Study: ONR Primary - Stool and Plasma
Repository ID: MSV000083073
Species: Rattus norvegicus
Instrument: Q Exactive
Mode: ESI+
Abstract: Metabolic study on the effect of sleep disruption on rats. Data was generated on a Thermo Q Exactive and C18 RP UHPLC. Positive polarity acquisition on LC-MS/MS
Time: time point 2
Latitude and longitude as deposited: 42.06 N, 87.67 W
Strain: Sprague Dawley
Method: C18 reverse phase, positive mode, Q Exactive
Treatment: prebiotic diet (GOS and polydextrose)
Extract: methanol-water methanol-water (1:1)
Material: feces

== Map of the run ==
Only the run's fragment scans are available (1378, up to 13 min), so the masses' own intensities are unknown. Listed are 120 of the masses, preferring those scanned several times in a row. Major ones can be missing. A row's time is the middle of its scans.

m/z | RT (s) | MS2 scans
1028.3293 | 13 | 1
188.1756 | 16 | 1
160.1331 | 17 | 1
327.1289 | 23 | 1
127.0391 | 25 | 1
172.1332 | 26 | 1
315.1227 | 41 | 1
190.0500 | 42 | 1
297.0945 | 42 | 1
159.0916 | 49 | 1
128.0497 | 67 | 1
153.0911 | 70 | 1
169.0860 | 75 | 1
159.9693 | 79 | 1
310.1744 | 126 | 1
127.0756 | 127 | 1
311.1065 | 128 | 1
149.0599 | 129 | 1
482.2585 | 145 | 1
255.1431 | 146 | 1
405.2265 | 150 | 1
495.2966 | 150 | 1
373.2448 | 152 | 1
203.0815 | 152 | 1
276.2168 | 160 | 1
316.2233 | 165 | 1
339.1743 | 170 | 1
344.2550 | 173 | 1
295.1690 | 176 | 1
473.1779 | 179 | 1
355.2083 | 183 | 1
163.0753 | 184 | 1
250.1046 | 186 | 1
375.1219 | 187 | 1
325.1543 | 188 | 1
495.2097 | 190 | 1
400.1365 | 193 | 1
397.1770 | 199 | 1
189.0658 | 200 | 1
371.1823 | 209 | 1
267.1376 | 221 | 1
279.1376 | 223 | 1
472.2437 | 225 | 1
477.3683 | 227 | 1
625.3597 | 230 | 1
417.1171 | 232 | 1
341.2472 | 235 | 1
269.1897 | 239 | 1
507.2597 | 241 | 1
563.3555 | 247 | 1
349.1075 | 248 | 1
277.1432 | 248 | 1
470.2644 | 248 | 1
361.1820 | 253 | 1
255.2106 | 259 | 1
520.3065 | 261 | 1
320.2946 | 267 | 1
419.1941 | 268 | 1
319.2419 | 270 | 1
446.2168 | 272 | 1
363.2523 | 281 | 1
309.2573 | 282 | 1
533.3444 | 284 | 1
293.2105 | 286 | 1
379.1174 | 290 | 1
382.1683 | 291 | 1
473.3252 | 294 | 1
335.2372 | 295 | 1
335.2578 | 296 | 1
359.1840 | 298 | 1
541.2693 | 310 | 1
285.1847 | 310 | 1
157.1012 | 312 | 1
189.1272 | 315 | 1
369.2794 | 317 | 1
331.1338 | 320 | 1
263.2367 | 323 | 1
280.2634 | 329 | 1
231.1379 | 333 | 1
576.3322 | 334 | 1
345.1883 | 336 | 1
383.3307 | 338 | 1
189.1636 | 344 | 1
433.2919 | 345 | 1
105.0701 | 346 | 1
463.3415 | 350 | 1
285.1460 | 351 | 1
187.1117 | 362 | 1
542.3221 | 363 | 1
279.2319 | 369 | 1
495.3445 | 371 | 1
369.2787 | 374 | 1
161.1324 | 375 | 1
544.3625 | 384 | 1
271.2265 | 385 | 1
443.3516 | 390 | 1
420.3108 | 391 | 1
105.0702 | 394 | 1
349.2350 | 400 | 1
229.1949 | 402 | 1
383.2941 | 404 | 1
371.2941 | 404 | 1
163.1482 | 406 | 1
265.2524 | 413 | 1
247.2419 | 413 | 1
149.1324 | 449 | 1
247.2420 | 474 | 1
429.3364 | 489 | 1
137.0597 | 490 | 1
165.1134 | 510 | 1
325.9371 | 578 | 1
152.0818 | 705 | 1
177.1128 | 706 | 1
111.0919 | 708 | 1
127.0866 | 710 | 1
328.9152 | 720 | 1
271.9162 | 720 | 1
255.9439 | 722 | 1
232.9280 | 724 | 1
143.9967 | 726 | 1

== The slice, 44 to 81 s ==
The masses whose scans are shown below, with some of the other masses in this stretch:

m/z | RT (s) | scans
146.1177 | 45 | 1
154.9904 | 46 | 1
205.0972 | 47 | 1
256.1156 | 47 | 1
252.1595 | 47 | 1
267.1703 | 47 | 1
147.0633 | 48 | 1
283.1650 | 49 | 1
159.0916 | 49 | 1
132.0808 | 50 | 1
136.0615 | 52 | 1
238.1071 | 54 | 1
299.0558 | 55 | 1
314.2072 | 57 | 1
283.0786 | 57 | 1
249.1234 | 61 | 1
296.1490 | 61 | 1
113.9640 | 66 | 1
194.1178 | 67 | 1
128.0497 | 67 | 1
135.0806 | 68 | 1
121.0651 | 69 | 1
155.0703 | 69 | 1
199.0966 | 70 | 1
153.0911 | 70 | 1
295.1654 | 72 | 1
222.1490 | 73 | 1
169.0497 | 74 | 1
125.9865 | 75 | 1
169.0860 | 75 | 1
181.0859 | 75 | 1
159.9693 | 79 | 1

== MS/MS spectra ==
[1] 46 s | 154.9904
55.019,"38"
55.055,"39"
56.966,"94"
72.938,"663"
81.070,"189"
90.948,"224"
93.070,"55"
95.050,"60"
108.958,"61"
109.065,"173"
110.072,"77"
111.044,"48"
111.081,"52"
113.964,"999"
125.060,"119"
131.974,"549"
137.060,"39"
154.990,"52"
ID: Reads as inorganic or metal-containing ion. Estimated probability 0.80.

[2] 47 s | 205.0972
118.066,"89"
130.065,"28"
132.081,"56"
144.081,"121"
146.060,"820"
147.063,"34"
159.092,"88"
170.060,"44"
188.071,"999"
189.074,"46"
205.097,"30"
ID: Putatively Tryptophan (C11H12N2O2, [M+H]+): NC(Cc1c[nH]c2ccccc12)C(=O)O Could also be O=C(O)CNCc1c[nH]c2ccccc12. Class: Organoheterocyclic compounds > Indoles and derivatives.
Fragment ions: m/z 118.066 C8H8N+; m/z 130.065 C9H8N+; m/z 132.081 C9H10N+; m/z 144.081 C10H10N+; m/z 146.060 C9H8NO+; m/z 159.092 C10H11N2+; m/z 170.060 C11H8NO+; m/z 188.071 C11H10NO2+; m/z 205.097 C11H13N2O2+ precursor

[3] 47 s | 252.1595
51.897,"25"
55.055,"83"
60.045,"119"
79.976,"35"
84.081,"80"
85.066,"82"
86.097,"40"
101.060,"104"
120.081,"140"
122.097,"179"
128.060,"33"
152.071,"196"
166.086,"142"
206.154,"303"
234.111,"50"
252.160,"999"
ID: Ion formula C14H22NO3+; adduct and structure open. Estimated probability 0.99.
Fragment ions: m/z 55.055 C4H7+; m/z 60.045 C2H6NO+; m/z 84.081 C5H10N+; m/z 85.066 C5H9O+; m/z 86.097 C5H12N+; m/z 101.060 C5H9O2+; m/z 120.081 C8H10N+; m/z 122.097 C8H12N+; m/z 152.071 C8H10NO2+; m/z 166.086 C9H12NO2+; m/z 206.154 C13H20NO+; m/z 252.160 C14H22NO3+ precursor

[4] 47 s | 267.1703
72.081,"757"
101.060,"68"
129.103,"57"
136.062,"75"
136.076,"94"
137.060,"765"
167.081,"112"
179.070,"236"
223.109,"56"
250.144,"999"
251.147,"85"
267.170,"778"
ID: Likely COc1cc(CCC(=O)NCCCCN)ccc1O (C14H22N2O3, [M+H]+). Estimated probability 0.76. Likely class: Phenols.
Fragment ions: m/z 72.081 C4H10N+; m/z 101.060 C5H9O2+; m/z 129.103 C6H13N2O+; m/z 136.076 C8H10NO+; m/z 137.060 C8H9O2+; m/z 167.081 C8H11N2O2+; m/z 179.070 C10H11O3+; m/z 250.144 C14H20NO3+; m/z 267.170 C14H23N2O3+ precursor
Ranked candidates for C14H22N2O3 [M+H]+: 0.76 COc1cc(CCC(=O)NCCCCN)ccc1O; 0.24 none of these

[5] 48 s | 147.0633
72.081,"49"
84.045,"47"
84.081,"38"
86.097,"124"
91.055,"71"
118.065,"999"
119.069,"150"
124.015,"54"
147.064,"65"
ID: No confident match or formula.

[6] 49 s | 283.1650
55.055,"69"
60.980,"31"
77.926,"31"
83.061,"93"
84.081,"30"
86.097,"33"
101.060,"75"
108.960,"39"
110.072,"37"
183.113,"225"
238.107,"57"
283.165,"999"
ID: Tentative composition C14H23N2O4+. Estimated probability 0.62.
Fragment ions: m/z 55.055 C4H7+; m/z 83.061 C4H7N2+; m/z 84.081 C5H10N+; m/z 86.097 C5H12N+; m/z 101.060 C5H9O2+; m/z 183.113 C9H15N2O2+; m/z 238.107 C12H16NO4+; m/z 283.165 C14H23N2O4+ precursor
Ranked candidates for C14H23N2O4 [M]+: 0.16 Cc1n(CCCCC(=O)O)cc[n+]1CCCCC(=O)O (in silico); 0.84 none of these

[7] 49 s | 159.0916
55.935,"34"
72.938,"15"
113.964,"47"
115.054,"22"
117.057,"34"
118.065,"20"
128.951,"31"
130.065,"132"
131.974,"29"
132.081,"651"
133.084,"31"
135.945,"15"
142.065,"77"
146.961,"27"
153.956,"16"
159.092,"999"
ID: Ion formula C10H11N2+; adduct and structure open. Estimated probability 0.96.
Fragment ions: m/z 130.065 C9H8N+; m/z 132.081 C9H10N+; m/z 142.065 C10H8N+; m/z 159.092 C10H11N2+ precursor

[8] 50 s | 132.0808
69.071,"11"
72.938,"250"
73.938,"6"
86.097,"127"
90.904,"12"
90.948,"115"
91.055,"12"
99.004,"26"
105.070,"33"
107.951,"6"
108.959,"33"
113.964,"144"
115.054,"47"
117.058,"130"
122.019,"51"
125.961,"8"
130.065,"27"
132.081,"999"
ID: Tentative composition C9H10N+.

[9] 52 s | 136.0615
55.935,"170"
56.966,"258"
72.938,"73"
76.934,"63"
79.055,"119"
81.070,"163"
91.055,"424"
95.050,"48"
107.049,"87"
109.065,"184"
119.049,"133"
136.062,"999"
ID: Tentative composition C5H6N5+. A better scan would help confirm this.

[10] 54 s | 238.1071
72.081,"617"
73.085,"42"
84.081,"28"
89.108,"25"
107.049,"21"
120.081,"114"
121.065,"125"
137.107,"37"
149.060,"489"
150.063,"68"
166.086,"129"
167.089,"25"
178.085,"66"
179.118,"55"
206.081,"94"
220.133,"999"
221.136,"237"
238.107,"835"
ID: C12H16NO4+; most likely C12H15NO4 as [M+H]+. No structure assigned. A better scan would help confirm this. Estimated probability 0.74.
Fragment ions: m/z 72.081 C4H10N+; m/z 120.081 C8H10N+; m/z 121.065 C8H9O+; m/z 149.060 C9H9O2+; m/z 166.086 C9H12NO2+; m/z 206.081 C11H12NO3+; m/z 238.107 C12H16NO4+ precursor
Ranked candidates for C12H15NO4 [M+H]+: 0.10 3-hydroxypropionyl phenylalanine, O=C(CCO)NC(Cc1ccccc1)C(=O)O; 0.90 none of these

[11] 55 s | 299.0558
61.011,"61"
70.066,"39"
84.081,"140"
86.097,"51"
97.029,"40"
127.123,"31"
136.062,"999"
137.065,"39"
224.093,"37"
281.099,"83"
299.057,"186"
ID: Formula candidates: C9H11N6O4S+, score 0.22. By mass alone: 136.062 C5H6N5+, 86.097 C5H12N+, 84.081 C5H10N+. Commonly read as 136.062 (protonated adenine), though other structures fit.

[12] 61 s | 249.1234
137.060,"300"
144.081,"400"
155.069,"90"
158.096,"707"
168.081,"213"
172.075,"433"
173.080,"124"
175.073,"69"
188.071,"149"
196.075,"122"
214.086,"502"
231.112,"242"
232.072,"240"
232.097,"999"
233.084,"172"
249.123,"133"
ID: C13H17N2O3+; most likely C13H16N2O3 as [M+H]+. No structure assigned. Estimated probability 0.78.
Fragment ions: m/z 137.060 C8H9O2+; m/z 144.081 C10H10N+; m/z 158.096 C11H12N+; m/z 168.081 C12H10N+; m/z 172.075 C11H10NO+; m/z 188.071 C11H10NO2+; m/z 196.075 C13H10NO+; m/z 214.086 C13H12NO2+; m/z 231.112 C13H15N2O2+; m/z 232.097 C13H14NO3+; m/z 249.123 C13H17N2O3+ precursor
Ranked candidates for C13H16N2O3 [M+H]+: 0.19 2-amino-3-[2-(2-hydroxyethyl)-1H-indol-3-yl]propanoic acid, NC(Cc1c(CCO)[nH]c2ccccc12)C(=O)O; 0.03 NC(CC12OCCC1Nc1ccccc12)C(=O)O; 0.03 NC(CC12CCOC1Nc1ccccc12)C(=O)O; 0.75 none of these

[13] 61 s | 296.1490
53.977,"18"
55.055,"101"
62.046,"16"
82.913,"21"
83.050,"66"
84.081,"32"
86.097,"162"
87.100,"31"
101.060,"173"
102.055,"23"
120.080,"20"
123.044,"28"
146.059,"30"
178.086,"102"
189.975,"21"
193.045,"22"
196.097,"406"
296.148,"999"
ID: Tentative composition C15H22NO5+. Estimated probability 0.83.
Fragment ions: m/z 55.055 C4H7+; m/z 83.050 C5H7O+; m/z 84.081 C5H10N+; m/z 86.097 C5H12N+; m/z 101.060 C5H9O2+; m/z 102.055 C4H8NO2+; m/z 120.080 C8H10N+; m/z 123.044 C7H7O2+; m/z 178.086 C10H12NO2+; m/z 196.097 C10H14NO3+; m/z 296.148 C15H22NO5+ precursor

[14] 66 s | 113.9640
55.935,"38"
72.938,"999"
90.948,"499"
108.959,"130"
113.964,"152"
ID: Reads as iron adduct ion (FeC2H4NO+). Estimated probability 0.97.

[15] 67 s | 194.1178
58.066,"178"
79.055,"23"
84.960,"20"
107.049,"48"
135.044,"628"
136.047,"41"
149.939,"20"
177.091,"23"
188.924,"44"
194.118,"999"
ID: Tentatively (4-carboxyphenyl)methyl-trimethylazanium, C[N+](C)(C)Cc1ccc(C(=O)O)cc1 (C11H16NO2, [M]+). Estimated probability 0.57.
Fragment ions: m/z 58.066 C3H8N+; m/z 107.049 C7H7O+; m/z 135.044 C8H7O2+; m/z 194.118 C11H16NO2+ precursor
Ranked candidates for C11H16NO2 [M]+: 0.57 (4-carboxyphenyl)methyl-trimethylazanium, C[N+](C)(C)Cc1ccc(C(=O)O)cc1; 0.06 (3-carboxyphenyl)methyl-trimethylazanium, C[N+](C)(C)Cc1cccc(C(=O)O)c1; 0.37 none of these

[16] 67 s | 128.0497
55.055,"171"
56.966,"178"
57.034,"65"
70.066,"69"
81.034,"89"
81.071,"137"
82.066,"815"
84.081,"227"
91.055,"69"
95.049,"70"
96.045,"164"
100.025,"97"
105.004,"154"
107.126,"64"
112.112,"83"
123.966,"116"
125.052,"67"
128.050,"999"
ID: Tentative composition C9H6N+. This ion alone may not settle the call. Much of the strong signal is not assigned to this ion.

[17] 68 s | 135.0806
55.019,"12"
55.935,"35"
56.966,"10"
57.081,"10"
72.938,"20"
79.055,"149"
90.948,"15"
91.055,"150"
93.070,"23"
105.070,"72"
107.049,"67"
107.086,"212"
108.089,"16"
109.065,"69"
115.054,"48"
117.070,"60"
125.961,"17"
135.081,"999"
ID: Ion formula C9H11O+; adduct and structure open. Estimated probability 1.00.
Fragment ions: m/z 55.019 C3H3O+; m/z 79.055 C6H7+; m/z 91.055 C7H7+; m/z 93.070 C7H9+; m/z 105.070 C8H9+; m/z 107.049 C7H7O+; m/z 107.086 C8H11+; m/z 109.065 C7H9O+; m/z 117.070 C9H9+; m/z 135.081 C9H11O+ precursor

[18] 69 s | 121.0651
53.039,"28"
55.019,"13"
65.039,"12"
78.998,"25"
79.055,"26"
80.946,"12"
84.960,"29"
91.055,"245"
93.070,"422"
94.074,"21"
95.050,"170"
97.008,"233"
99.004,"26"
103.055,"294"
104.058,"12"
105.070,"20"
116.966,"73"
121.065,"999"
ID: Ion formula C8H9O+; adduct and structure open. Estimated probability 1.00.
Fragment ions: m/z 53.039 C4H5+; m/z 79.055 C6H7+; m/z 91.055 C7H7+; m/z 93.070 C7H9+; m/z 95.050 C6H7O+; m/z 103.055 C8H7+; m/z 121.065 C8H9O+ precursor

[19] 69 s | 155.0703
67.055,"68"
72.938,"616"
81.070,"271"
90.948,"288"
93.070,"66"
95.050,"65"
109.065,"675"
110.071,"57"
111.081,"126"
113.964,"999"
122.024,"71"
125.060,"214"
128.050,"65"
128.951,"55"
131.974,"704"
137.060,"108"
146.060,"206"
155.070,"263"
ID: Ion formula C8H11O3+; adduct and structure open. Much of the strong signal is not assigned to this ion.

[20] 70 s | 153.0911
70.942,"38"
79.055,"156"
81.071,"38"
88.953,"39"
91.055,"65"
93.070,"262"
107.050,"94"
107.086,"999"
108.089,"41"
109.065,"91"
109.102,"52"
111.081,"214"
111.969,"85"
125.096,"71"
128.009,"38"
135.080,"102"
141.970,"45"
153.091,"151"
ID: Ion formula C9H13O2+; adduct and structure open. A better scan would help confirm this. Estimated probability 0.96.
Fragment ions: m/z 79.055 C6H7+; m/z 91.055 C7H7+; m/z 93.070 C7H9+; m/z 107.050 C7H7O+; m/z 107.086 C8H11+; m/z 109.065 C7H9O+; m/z 109.102 C8H13+; m/z 111.081 C7H11O+; m/z 125.096 C8H13O+; m/z 135.080 C9H11O+; m/z 153.091 C9H13O2+ precursor

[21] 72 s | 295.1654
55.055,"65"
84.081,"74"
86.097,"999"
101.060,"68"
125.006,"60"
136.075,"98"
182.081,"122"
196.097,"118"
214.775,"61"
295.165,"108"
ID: [M+H]+ of C15H22N2O4; a weak lead is H-Leu-Tyr-OH, CC(C)CC(N)C(=O)NC(Cc1ccc(O)cc1)C(=O)O or something close to it. Estimated probability 0.63. Likely class: Carboxylic acids and derivatives.
Fragment ions: m/z 55.055 C4H7+; m/z 84.081 C5H10N+; m/z 86.097 C5H12N+; m/z 101.060 C5H9O2+; m/z 136.075 C8H10NO+; m/z 182.081 C9H12NO3+; m/z 196.097 C10H14NO3+; m/z 295.165 C15H23N2O4+ precursor

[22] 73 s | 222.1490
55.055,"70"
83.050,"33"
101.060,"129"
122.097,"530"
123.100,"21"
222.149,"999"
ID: Ion formula C13H20NO2+; adduct and structure open. Estimated probability 1.00.
Fragment ions: m/z 55.055 C4H7+; m/z 83.050 C5H7O+; m/z 101.060 C5H9O2+; m/z 122.097 C8H12N+; m/z 222.149 C13H20NO2+ precursor
Ranked candidates for C13H20NO2 [M]+: 0.14 Cc1cc(C)[n+](CCCCC(=O)O)c(C)c1 (in silico); 0.86 none of these

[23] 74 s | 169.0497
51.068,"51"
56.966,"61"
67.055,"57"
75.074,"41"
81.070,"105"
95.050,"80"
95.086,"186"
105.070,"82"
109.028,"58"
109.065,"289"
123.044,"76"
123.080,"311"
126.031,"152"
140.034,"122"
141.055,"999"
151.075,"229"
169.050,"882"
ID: C8H9O4+; most likely C8H8O4 as [M+H]+. No structure assigned. Estimated probability 0.93.
Fragment ions: m/z 67.055 C5H7+; m/z 81.070 C6H9+; m/z 95.050 C6H7O+; m/z 109.028 C6H5O2+; m/z 123.044 C7H7O2+; m/z 126.031 C6H6O3+•; m/z 141.055 C7H9O3+; m/z 169.050 C8H9O4+ precursor
Ranked candidates for C8H8O4 [M+H]+: 0.18 2,6-Dimethoxyquinone, COC1=CC(=O)C=C(OC)C1=O; 0.14 2,5-Dimethoxy-1,4-benzoquinone, COC1=CC(=O)C(OC)=CC1=O; 0.05 4,5-dimethoxycyclohexa-3,5-diene-1,2-dione, COC1=CC(=O)C(=O)C=C1OC; 0.04 3,5-dimethoxycyclohexa-3,5-diene-1,2-dione, COC1=CC(=O)C(=O)C(OC)=C1; 0.59 none of these

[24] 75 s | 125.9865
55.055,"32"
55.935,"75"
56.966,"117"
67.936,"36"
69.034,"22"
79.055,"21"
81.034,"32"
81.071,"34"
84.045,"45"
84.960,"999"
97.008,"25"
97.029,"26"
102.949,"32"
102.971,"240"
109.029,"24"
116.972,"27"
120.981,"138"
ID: Reads as calcium adduct ion (CaC3H4NO2+). Estimated probability 0.65.

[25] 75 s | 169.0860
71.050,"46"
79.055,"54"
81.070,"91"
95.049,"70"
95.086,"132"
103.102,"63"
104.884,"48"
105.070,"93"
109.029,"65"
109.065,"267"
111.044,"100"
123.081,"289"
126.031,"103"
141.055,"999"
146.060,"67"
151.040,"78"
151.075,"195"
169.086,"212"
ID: C9H13O3+; most likely C9H12O3 as [M+H]+. No structure assigned. Estimated probability 0.83.
Fragment ions: m/z 71.050 C4H7O+; m/z 79.055 C6H7+; m/z 81.070 C6H9+; m/z 95.049 C6H7O+; m/z 95.086 C7H11+; m/z 105.070 C8H9+; m/z 109.029 C6H5O2+; m/z 109.065 C7H9O+; m/z 111.044 C6H7O2+; m/z 123.081 C8H11O+; m/z 126.031 C6H6O3+•; m/z 141.055 C7H9O3+; m/z 151.075 C9H11O2+; m/z 169.086 C9H13O3+ precursor

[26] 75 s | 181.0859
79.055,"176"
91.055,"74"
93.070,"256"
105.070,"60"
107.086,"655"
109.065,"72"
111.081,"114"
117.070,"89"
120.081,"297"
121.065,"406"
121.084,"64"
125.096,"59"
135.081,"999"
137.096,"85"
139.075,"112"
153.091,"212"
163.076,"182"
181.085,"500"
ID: Ion C10H13O3+; neutral C10H12O3, RDBE 5; structure open.
Fragment ions: m/z 79.055 C6H7+; m/z 91.055 C7H7+; m/z 93.070 C7H9+; m/z 105.070 C8H9+; m/z 107.086 C8H11+; m/z 109.065 C7H9O+; m/z 111.081 C7H11O+; m/z 117.070 C9H9+; m/z 121.065 C8H9O+; m/z 125.096 C8H13O+; m/z 135.081 C9H11O+; m/z 137.096 C9H13O+; m/z 139.075 C8H11O2+; m/z 153.091 C9H13O2+; m/z 163.076 C10H11O2+; m/z 181.085 C10H13O3+ precursor

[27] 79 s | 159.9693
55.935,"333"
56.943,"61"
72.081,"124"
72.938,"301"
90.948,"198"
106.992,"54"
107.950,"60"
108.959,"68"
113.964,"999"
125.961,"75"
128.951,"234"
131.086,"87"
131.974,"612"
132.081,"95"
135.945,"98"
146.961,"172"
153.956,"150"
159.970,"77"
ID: Reads as inorganic or metal-containing ion. Estimated probability 0.80.

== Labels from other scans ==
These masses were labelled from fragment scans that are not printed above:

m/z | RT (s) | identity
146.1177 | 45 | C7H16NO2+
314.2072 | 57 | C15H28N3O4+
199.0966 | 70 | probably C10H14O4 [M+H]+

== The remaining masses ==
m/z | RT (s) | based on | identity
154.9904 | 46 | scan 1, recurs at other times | probably an inorganic or metal-containing ion (perhaps background, or a peak's tail)
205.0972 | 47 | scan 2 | putatively Tryptophan or an isomer, C11H12N2O2 [M+H]+
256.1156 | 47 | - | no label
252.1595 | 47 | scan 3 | C14H22NO3+
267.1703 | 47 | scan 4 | likely COc1cc(CCC(=O)NCCCCN)ccc1O, C14H22N2O3 [M+H]+
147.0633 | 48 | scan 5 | no label
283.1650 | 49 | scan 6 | tentatively C14H23N2O4+
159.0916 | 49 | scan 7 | C10H11N2+
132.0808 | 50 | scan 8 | tentatively C9H10N+
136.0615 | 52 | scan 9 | tentatively C5H6N5+
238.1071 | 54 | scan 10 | probably C12H15NO4 [M+H]+
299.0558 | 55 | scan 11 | no label
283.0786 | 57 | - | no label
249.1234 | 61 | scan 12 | probably C13H16N2O3 [M+H]+
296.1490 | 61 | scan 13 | tentatively C15H22NO5+
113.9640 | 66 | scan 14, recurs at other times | probably an iron adduct ion (perhaps background, or a peak's tail)
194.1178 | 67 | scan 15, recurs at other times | tentatively (4-carboxyphenyl)methyl-trimethylazanium, C11H16NO2 [M]+, usually a lab contaminant (perhaps background, or a peak's tail)
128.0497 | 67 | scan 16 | tentatively C9H6N+ (the spectrum may be mixed)
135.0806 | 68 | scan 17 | C9H11O+
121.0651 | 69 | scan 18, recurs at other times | C8H9O+ (perhaps background, or a peak's tail)
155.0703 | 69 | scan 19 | probably C8H11O3+ (the spectrum may be mixed)
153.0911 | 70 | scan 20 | probably C9H13O2+
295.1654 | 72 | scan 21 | tentatively H-Leu-Tyr-OH or an isomer, C15H22N2O4 [M+H]+
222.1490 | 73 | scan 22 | C13H20NO2+
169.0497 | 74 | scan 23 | probably C8H8O4 [M+H]+
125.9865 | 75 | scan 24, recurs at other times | probably a calcium adduct ion (perhaps background, or a peak's tail)
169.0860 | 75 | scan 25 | probably C9H12O3 [M+H]+
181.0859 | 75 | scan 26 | C10H13O3+
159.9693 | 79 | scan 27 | probably an inorganic or metal-containing ion